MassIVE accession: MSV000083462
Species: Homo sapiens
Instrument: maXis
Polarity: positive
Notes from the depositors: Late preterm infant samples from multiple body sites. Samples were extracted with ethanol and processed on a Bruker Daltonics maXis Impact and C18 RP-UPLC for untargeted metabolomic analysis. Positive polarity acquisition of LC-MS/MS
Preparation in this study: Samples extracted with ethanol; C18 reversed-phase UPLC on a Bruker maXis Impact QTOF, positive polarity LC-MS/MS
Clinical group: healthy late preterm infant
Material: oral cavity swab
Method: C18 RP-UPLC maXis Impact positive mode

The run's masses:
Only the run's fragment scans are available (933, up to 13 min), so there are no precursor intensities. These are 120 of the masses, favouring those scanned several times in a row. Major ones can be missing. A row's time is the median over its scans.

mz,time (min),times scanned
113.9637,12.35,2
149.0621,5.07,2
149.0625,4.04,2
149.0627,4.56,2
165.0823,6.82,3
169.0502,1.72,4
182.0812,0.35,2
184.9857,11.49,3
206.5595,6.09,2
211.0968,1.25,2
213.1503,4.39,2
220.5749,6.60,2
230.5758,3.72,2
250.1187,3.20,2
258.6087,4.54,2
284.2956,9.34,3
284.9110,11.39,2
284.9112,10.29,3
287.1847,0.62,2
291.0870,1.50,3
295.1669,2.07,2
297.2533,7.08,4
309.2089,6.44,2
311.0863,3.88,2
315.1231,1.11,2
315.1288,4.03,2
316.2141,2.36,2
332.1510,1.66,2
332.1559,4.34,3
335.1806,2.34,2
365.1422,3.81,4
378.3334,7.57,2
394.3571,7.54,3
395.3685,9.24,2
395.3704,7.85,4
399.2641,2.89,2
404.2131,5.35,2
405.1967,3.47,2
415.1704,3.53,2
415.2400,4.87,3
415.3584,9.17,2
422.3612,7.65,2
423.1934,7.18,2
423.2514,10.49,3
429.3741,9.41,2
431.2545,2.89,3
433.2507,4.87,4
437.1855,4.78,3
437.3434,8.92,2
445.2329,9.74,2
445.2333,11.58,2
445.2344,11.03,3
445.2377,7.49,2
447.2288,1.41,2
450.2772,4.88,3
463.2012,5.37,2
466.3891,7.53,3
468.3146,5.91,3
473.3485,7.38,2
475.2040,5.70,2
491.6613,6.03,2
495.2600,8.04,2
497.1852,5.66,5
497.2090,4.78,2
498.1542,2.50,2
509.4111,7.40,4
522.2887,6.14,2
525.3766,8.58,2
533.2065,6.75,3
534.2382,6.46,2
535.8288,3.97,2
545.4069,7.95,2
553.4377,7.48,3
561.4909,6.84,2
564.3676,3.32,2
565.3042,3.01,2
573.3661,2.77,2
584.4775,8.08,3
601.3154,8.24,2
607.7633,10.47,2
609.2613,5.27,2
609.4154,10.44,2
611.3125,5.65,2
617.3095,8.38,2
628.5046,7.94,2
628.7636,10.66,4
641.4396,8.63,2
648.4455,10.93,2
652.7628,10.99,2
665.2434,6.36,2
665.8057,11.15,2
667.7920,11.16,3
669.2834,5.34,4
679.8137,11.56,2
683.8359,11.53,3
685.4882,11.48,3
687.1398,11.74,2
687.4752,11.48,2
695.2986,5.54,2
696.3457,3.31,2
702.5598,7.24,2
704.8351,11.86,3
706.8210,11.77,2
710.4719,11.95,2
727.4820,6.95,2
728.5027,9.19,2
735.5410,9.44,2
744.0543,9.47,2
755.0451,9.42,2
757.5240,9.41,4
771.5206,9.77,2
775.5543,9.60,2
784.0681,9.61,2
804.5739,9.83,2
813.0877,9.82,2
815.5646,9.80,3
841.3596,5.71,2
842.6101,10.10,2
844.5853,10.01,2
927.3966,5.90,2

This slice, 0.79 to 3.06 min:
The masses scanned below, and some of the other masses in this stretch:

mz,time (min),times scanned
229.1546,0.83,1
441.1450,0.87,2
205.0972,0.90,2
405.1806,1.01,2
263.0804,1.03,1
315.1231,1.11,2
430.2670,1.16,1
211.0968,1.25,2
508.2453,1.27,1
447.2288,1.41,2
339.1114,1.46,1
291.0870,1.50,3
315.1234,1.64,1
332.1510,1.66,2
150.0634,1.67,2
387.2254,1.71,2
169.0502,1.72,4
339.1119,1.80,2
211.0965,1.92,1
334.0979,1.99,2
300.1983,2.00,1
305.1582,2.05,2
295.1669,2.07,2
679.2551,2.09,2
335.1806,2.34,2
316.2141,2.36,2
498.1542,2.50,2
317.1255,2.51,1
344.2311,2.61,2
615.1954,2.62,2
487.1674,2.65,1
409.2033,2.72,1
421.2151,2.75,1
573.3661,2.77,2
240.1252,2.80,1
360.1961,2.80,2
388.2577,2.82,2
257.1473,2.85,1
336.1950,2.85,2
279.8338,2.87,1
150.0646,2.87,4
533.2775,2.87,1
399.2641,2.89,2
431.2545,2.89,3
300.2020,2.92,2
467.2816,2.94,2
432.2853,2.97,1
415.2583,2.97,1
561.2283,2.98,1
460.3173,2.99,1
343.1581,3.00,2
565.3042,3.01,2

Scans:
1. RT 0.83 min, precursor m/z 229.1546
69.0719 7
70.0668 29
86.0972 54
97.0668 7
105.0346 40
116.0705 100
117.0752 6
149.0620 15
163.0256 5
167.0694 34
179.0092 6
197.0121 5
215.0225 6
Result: C11H21N2O3+; most likely C11H20N2O3 as [M+H]+. No structure assigned. Likely class: Carboxylic acids and derivatives.
Possible structures for C11H20N2O3 [M+H]+ (probability): 0.31 H-Ile-Pro-OH, CCC(C)C(N)C(=O)N1CCCC1C(=O)O; 0.10 Leucylproline, CC(C)CC(N)C(=O)N1CCCC1C(=O)O; 0.59 not listed
Peaks: 69.0719 C5H9+; 70.0668 C4H8N+; 86.0972 C5H12N+; 97.0668 C6H9O+; 105.0346 C7H5O+; 116.0705 C5H10NO2+

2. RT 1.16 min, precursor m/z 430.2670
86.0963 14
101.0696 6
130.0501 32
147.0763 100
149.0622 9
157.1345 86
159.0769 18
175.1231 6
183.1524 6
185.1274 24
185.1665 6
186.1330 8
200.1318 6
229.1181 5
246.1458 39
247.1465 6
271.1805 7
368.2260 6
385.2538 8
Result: C19H36N5O6+; most likely C19H35N5O6 as [M+H]+. No structure assigned.
Possible structures for C19H35N5O6 [M+H]+ (probability): 0.06 CCC(C)C(NC(=O)C(C)N)C(=O)NC(C(=O)NC(CCC(N)=O)C(=O)O)C(C)C (in silico); 0.04 CC(C)CC(NC(=O)C(C)N)C(=O)NC(C(=O)NC(CCC(N)=O)C(=O)O)C(C)C (in silico); 0.90 not listed
Peaks: 86.0963 C5H12N+; 130.0501 C5H8NO3+; 147.0763 C5H11N2O3+; 149.0622 C9H9O2+; 157.1345 C8H17N2O+; 159.0769 C6H11N2O3+; 175.1231 C11H15N2+; 185.1665 C10H21N2O+; 229.1181 C10H17N2O4+; 246.1458 C10H20N3O4+

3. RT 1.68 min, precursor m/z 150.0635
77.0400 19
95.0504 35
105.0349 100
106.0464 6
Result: The ion is C9H9O2+. The selected precursor is its M+1 isotope peak.

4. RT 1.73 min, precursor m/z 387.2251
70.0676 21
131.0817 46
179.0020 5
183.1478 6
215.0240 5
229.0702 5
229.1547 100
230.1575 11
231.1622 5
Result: C17H31N4O6+; most likely C17H30N4O6 as [M+H]+. No structure assigned.
Possible structures for C17H30N4O6 [M+H]+ (probability): 0.05 CC(C)CC(NC(=O)C1CCCN1C(=O)C(C)NC(=O)C(N)CO)C(=O)O (in silico); 0.05 CCC(C)C(NC(=O)C1CCCN1C(=O)C(C)NC(=O)C(N)CO)C(=O)O (in silico); 0.90 not listed
Peaks: 131.0817 C5H11N2O2+; 183.1478 C10H19N2O+; 229.0702 C10H13O6+; 229.1547 C11H21N2O3+

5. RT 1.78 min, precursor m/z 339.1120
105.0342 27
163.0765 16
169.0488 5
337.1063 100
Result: [M+Na]+ of C18H18O5, probably Diethylene glycol dibenzoate, O=C(OCCOCCOC(=O)c1ccccc1)c1ccccc1. The selected precursor is its M+2 isotope peak.

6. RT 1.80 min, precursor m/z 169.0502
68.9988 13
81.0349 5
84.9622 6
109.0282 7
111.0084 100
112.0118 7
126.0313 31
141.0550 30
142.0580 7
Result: [M+H]+ of C8H8O4; best candidate, uncertain: 2,6-Dimethoxyquinone, COC1=CC(=O)C=C(OC)C1=O.
Possible structures for C8H8O4 [M+H]+ (probability): 0.60 2,6-Dimethoxyquinone, COC1=CC(=O)C=C(OC)C1=O; 0.14 2,5-Dimethoxy-1,4-benzoquinone, COC1=CC(=O)C(OC)=CC1=O; 0.05 4,5-dimethoxycyclohexa-3,5-diene-1,2-dione, COC1=CC(=O)C(=O)C=C1OC; 0.04 3,5-dimethoxycyclohexa-3,5-diene-1,2-dione, COC1=CC(=O)C(=O)C(OC)=C1; 0.17 not listed
Peaks: 68.9988 C3HO2+; 81.0349 C5H5O+ (C3H4O3 lost); 109.0282 C6H5O2+ (C2H4O2 lost); 111.0084 C5H3O3+ (C3H6O lost); 141.0550 C7H9O3+ (CO lost)

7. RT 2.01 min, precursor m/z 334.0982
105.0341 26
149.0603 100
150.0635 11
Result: Unassigned.

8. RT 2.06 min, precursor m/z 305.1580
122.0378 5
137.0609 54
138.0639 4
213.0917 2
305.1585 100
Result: [M+Na]+ of C12H26O7, probably Hexaethylene glycol, OCCOCCOCCOCCOCCOCCO. This ion alone may not settle the call.
Peaks: 137.0609 C8H9O2+; 305.1585 precursor

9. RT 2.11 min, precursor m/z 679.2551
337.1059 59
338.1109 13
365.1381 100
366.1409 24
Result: Candidate ion formulas, none certain: C40H39O10+, score 0.18; C33H43O15+, score 0.16.

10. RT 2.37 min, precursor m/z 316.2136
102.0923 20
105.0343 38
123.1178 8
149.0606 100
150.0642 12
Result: C16H30NO5+; most likely C16H29NO5 as [M+H]+. No structure assigned. A better scan would help confirm this.
Possible structures for C16H29NO5 [M+H]+ (probability): 0.09 COC(=O)CCC(=O)OCCN1C(C)(C)CC(O)CC1(C)C; 0.03 CC1(C)CC(OC(=O)CCCC(=O)O)CC(C)(C)N1CCO (in silico); 0.88 not listed
Peaks: 102.0923 C5H12NO+; 105.0343 C7H5O+; 123.1178 C9H15+; 149.0606 C9H9O2+

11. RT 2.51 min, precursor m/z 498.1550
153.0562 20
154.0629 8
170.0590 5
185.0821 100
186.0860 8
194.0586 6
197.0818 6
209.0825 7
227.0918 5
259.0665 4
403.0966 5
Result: Best ion formula, uncertain: C19H29N3NaO9S+. This ion alone may not settle the call.
Peaks: 153.0562 C8H9O3+; 185.0821 C9H13O4+; 197.0818 C10H13O4+; 209.0825 C11H13O4+; 259.0665 C11H15O5S+

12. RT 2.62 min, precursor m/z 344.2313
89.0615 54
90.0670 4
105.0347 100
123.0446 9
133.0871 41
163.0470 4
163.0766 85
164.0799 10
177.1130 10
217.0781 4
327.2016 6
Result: [M+NH4]+ of C14H30O8, probably heptaethylene glycol, OCCOCCOCCOCCOCCOCCOCCO.
Possible structures for C14H30O8 [M+NH4]+ (probability): 0.88 heptaethylene glycol, OCCOCCOCCOCCOCCOCCOCCO; 0.12 not listed
Peaks: 89.0615 C4H9O2+ (piece *CCOCCO); 105.0347 C7H5O+; 123.0446 C7H7O2+; 133.0871 C6H13O3+ (piece *CCOCCOCCO); 163.0766 C10H11O2+; 177.1130 C8H17O4+ (piece *CCOCCOCCOCCO); 327.2016 C14H31O8+ (NH3 lost)

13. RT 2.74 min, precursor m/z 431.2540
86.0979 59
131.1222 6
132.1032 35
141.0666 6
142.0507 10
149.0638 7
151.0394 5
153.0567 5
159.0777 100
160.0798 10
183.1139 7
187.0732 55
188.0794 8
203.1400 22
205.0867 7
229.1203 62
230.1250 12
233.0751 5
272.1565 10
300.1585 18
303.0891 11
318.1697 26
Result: C19H35N4O7+; most likely C19H34N4O7 as [M+H]+. No structure assigned. A better scan would help confirm this.
Peaks: 86.0979 C5H12N+; 132.1032 C6H14NO2+; 141.0666 C6H9N2O2+; 142.0507 C6H8NO3+; 151.0394 C8H7O3+; 153.0567 C8H9O3+; 159.0777 C6H11N2O3+; 183.1139 C9H15N2O2+; 187.0732 C7H11N2O4+; 203.1400 C9H19N2O3+; 205.0867 C12H13O3+; 229.1203 C10H17N2O4+; 233.0751 C8H13N2O6+

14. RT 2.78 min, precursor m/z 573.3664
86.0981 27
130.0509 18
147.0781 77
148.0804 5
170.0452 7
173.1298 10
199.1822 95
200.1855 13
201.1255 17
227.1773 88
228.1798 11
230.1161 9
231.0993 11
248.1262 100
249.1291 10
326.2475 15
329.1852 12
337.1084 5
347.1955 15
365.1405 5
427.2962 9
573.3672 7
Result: [M+H]+ of C26H48N6O8; a weak lead is CCC(C)C(NC(=O)C(N)CC(C)C)C(=O)NC(C(=O)NC(C(=O)NC(CCC(N)=O)C(=O)O)C(C)O)C(C)C or something close to it.
Possible structures for C26H48N6O8 [M+H]+ (probability): 0.25 CCC(C)C(NC(=O)C(N)CC(C)C)C(=O)NC(C(=O)NC(C(=O)NC(CCC(N)=O)C(=O)O)C(C)O)C(C)C; 0.75 not listed
Peaks: 86.0981 C5H12N+; 130.0509 C5H8NO3+; 147.0781 C5H11N2O3+; 173.1298 C8H17N2O2+; 199.1822 C11H23N2O+; 201.1255 C9H17N2O3+; 227.1773 C12H23N2O2+; 326.2475 C17H32N3O3+; 329.1852 C14H25N4O5+; 337.1084 C9H17N6O8+; 347.1955 C14H27N4O6+; 365.1405 C11H21N6O8+; 573.3672 precursor

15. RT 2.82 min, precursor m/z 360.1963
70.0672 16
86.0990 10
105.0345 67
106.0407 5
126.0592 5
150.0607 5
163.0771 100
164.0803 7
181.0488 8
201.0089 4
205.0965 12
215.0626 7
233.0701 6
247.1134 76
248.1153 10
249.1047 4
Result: C16H30N3O4S+; most likely C16H29N3O4S as [M+H]+. No structure assigned. A better scan would help confirm this.
Peaks: 70.0672 C4H8N+; 105.0345 C7H5O+; 150.0607 C5H12NO2S+; 163.0771 C10H11O2+; 249.1047 C13H17N2OS+

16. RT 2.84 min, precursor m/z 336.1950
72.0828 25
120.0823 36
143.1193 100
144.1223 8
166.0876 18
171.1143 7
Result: [M+H]+ of C17H25N3O4; a weak lead is Ala-Val-Phe, CC(N)C(=O)NC(C(=O)NC(Cc1ccccc1)C(=O)O)C(C)C or something close to it.
Possible structures for C17H25N3O4 [M+H]+ (probability): 0.25 Ala-Val-Phe, CC(N)C(=O)NC(C(=O)NC(Cc1ccccc1)C(=O)O)C(C)C; 0.07 Val-Ala-Phe, CC(NC(=O)C(N)C(C)C)C(=O)NC(Cc1ccccc1)C(=O)O; 0.68 not listed
Peaks: 72.0828 C4H10N+; 120.0823 C8H10N+; 143.1193 C7H15N2O+; 166.0876 C9H12NO2+; 171.1143 C8H15N2O2+

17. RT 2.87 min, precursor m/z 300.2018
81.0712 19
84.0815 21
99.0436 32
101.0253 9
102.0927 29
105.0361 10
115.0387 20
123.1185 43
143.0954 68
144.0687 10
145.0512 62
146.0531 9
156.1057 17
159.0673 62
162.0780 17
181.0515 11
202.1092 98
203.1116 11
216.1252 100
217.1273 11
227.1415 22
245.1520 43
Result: Fragments with one fitting formula: 123.1185 C9H15+, 84.0815 C5H10N+, 81.0712 C6H9+. Often a marker: 84.0815 (lysine or pipecolate immonium); isomers are possible.

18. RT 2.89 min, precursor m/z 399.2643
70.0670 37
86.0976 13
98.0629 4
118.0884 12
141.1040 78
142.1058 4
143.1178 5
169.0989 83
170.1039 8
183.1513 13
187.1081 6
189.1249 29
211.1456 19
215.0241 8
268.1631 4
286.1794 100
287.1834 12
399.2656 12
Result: Best ion formula, uncertain: C19H35N4O5+. A better scan would help confirm this.
Peaks: 70.0670 C4H8N+; 86.0976 C5H12N+; 118.0884 C5H12NO2+; 141.1040 C7H13N2O+; 143.1178 C7H15N2O+; 169.0989 C8H13N2O2+; 183.1513 C10H19N2O+; 187.1081 C8H15N2O3+; 189.1249 C8H17N2O3+; 211.1456 C11H19N2O2+; 399.2656 precursor

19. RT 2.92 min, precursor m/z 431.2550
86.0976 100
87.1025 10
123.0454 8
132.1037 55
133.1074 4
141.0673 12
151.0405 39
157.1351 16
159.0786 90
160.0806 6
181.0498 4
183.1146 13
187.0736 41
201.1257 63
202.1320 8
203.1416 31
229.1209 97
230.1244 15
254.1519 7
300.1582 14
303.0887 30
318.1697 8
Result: C19H35N4O7+; most likely C19H34N4O7 as [M+H]+. No structure assigned. A better scan would help confirm this.
Peaks: 86.0976 C5H12N+; 123.0454 C7H7O2+; 132.1037 C6H14NO2+; 141.0673 C6H9N2O2+; 151.0405 C8H7O3+; 157.1351 C8H17N2O+; 159.0786 C6H11N2O3+; 183.1146 C9H15N2O2+; 187.0736 C7H11N2O4+; 201.1257 C9H17N2O3+; 254.1519 C12H20N3O3+

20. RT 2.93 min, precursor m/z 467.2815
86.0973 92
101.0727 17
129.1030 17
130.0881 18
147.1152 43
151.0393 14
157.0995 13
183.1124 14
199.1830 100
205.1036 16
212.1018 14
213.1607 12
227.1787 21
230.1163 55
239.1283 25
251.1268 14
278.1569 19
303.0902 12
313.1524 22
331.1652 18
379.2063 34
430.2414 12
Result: Best ion formula, uncertain: C21H40N4NaO6+. This ion alone may not settle the call.
Peaks: 86.0973 C5H12N+; 101.0727 C4H9N2O+; 129.1030 C6H13N2O+; 130.0881 C6H12NO2+; 151.0393 C8H7O3+; 199.1830 C11H23N2O+; 205.1036 C16H13+; 331.1652 C13H23N4O6+; 379.2063 C19H32NaO6+ (C2H8N4 lost)

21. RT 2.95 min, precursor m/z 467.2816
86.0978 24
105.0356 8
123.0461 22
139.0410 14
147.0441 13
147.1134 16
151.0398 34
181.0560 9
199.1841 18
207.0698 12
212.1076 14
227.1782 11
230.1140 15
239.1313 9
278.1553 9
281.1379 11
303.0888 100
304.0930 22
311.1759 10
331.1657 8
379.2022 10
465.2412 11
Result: C21H40N4NaO6+; most likely C21H40N4O6 as [M+Na]+. No structure assigned. This ion alone may not settle the call.
Peaks: 86.0978 C5H12N+; 105.0356 C7H5O+; 123.0461 C7H7O2+; 139.0410 C7H7O3+; 151.0398 C8H7O3+; 331.1657 C13H23N4O6+

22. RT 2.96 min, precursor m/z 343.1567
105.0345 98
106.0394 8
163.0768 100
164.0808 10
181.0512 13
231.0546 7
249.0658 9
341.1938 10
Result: [M+H]+ of C20H22O5; a weak lead is Di(propylene glycol) dibenzoate, CC(COCC(C)OC(=O)c1ccccc1)OC(=O)c1ccccc1 or something close to it. A better scan would help confirm this.
Possible structures for C20H22O5 [M+H]+ (probability): 0.33 Di(propylene glycol) dibenzoate, CC(COCC(C)OC(=O)c1ccccc1)OC(=O)c1ccccc1; 0.21 2-(2-benzoyloxypropoxy)propyl benzoate, CC(COC(=O)c1ccccc1)OCC(C)OC(=O)c1ccccc1; 0.10 3-(3-benzoyloxypropoxy)propyl benzoate, O=C(OCCCOCCCOC(=O)c1ccccc1)c1ccccc1; 0.03 3-(2-benzoyloxypropoxy)propyl benzoate, CC(COCCCOC(=O)c1ccccc1)OC(=O)c1ccccc1; 0.33 not listed
Peaks: 105.0345 C7H5O+; 163.0768 C10H11O2+; 181.0512 C9H9O4+

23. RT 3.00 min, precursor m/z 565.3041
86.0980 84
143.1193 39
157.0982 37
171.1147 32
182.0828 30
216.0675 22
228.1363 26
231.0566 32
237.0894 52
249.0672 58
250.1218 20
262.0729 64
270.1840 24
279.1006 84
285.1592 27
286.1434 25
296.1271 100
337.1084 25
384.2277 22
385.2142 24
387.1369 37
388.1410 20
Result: C26H41N6O8+; most likely C26H40N6O8 as [M+H]+. No structure assigned.
Possible structures for C26H40N6O8 [M+H]+ (probability): 0.13 CC(C)CC(NC(=O)CNC(=O)C(N)C(C)C)C(=O)NC(CC(N)=O)C(=O)NC(Cc1ccc(O)cc1)C(=O)O (in silico); 0.87 not listed
Peaks: 86.0980 C5H12N+; 143.1193 C7H15N2O+; 157.0982 C7H13N2O2+; 171.1147 C8H15N2O2+; 182.0828 C9H12NO3+; 216.0675 C12H10NO3+; 228.1363 C10H18N3O3+; 249.0672 C15H9N2O2+; 388.1410 C20H22NO7+

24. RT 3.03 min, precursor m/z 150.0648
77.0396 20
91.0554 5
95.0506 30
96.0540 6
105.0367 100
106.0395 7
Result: Best ion formula, uncertain: C7H8N3O+. A better scan would help confirm this. Some main peaks are unassigned, so the spectrum may be mixed.

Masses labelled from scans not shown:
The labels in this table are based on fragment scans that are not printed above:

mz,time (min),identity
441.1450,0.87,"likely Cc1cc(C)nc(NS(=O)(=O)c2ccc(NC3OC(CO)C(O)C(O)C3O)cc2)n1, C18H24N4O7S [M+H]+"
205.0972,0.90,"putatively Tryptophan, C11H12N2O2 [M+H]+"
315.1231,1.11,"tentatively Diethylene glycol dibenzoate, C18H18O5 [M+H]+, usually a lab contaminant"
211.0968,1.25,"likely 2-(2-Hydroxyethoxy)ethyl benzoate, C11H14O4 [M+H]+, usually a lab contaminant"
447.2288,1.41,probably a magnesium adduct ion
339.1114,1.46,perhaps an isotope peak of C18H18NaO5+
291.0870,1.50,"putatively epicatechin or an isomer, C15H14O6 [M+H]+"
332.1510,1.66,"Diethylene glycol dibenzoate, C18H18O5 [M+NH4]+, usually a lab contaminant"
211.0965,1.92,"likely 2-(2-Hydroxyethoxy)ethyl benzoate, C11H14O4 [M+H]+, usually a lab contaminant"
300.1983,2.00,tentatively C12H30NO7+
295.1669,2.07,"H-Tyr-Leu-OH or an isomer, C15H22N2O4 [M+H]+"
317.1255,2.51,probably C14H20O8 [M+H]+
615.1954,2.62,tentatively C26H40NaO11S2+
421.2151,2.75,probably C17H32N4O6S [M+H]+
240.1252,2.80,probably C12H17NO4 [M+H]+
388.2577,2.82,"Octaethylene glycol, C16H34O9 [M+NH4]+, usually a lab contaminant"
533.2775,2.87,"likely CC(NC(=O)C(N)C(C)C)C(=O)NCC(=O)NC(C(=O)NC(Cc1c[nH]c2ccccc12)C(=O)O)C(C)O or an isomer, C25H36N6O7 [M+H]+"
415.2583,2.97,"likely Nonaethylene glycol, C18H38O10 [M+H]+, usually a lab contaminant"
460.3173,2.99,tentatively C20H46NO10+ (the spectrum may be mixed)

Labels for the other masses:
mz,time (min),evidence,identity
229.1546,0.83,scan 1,probably C11H20N2O3 [M+H]+
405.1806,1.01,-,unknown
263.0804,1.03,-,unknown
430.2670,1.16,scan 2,probably C19H35N5O6 [M+H]+
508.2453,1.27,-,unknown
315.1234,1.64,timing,"probably [M+H]+ of the molecule that gives 332.1510 (Diethylene glycol dibenzoate), usually a lab contaminant"
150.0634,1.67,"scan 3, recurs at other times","perhaps an isotope peak of C9H9O2+ (perhaps background, or a peak's tail)"
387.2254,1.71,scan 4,probably C17H30N4O6 [M+H]+
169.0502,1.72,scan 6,"tentatively 2,6-Dimethoxyquinone, C8H8O4 [M+H]+"
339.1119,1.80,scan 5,perhaps an isotope peak of C18H18NaO5+
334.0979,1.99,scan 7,unknown
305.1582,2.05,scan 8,"likely Hexaethylene glycol, C12H26O7 [M+Na]+, usually a lab contaminant"
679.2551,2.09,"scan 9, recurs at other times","unknown (perhaps background, or a peak's tail)"
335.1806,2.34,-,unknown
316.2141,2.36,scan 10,probably C16H29NO5 [M+H]+
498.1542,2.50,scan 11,tentatively C19H29N3NaO9S+
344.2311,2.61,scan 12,"likely heptaethylene glycol, C14H30O8 [M+NH4]+, usually a lab contaminant"
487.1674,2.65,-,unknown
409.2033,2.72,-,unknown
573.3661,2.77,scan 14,"tentatively CCC(C)C(NC(=O)C(N)CC(C)C)C(=O)NC(C(=O)NC(C(=O)NC(CCC(N)=O)C(=O)O)C(C)O)C(C)C or an isomer, C26H48N6O8 [M+H]+"
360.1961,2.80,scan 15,probably C16H29N3O4S [M+H]+
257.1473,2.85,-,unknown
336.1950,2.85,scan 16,"tentatively Ala-Val-Phe or an isomer, C17H25N3O4 [M+H]+"
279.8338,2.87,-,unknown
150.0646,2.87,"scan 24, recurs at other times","tentatively C7H8N3O+ (the spectrum may be mixed) (perhaps background, or a peak's tail)"
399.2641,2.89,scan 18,tentatively C19H35N4O5+
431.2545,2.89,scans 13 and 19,probably C19H34N4O7 [M+H]+
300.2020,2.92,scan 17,unknown
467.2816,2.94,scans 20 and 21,probably C21H40N4O6 [M+Na]+
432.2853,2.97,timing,"probably [M+NH4]+ of the molecule that gives 415.2583 (likely Nonaethylene glycol), usually a lab contaminant"
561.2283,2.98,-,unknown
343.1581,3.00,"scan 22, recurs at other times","tentatively Di(propylene glycol) dibenzoate or an isomer, C20H22O5 [M+H]+, usually a lab contaminant (perhaps background, or a peak's tail)"
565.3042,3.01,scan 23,probably C26H40N6O8 [M+H]+

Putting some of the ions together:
- At 1.66 min, 2 masses probably come from one molecule, Diethylene glycol dibenzoate (C18H18O5), usually a lab contaminant: 332.1510 [M+NH4]+ and 315.1234 [M+H]+.
- At 2.97 min, 2 masses probably come from one molecule, likely Nonaethylene glycol (C18H38O10), usually a lab contaminant: 415.2583 [M+H]+ and 432.2853 [M+NH4]+.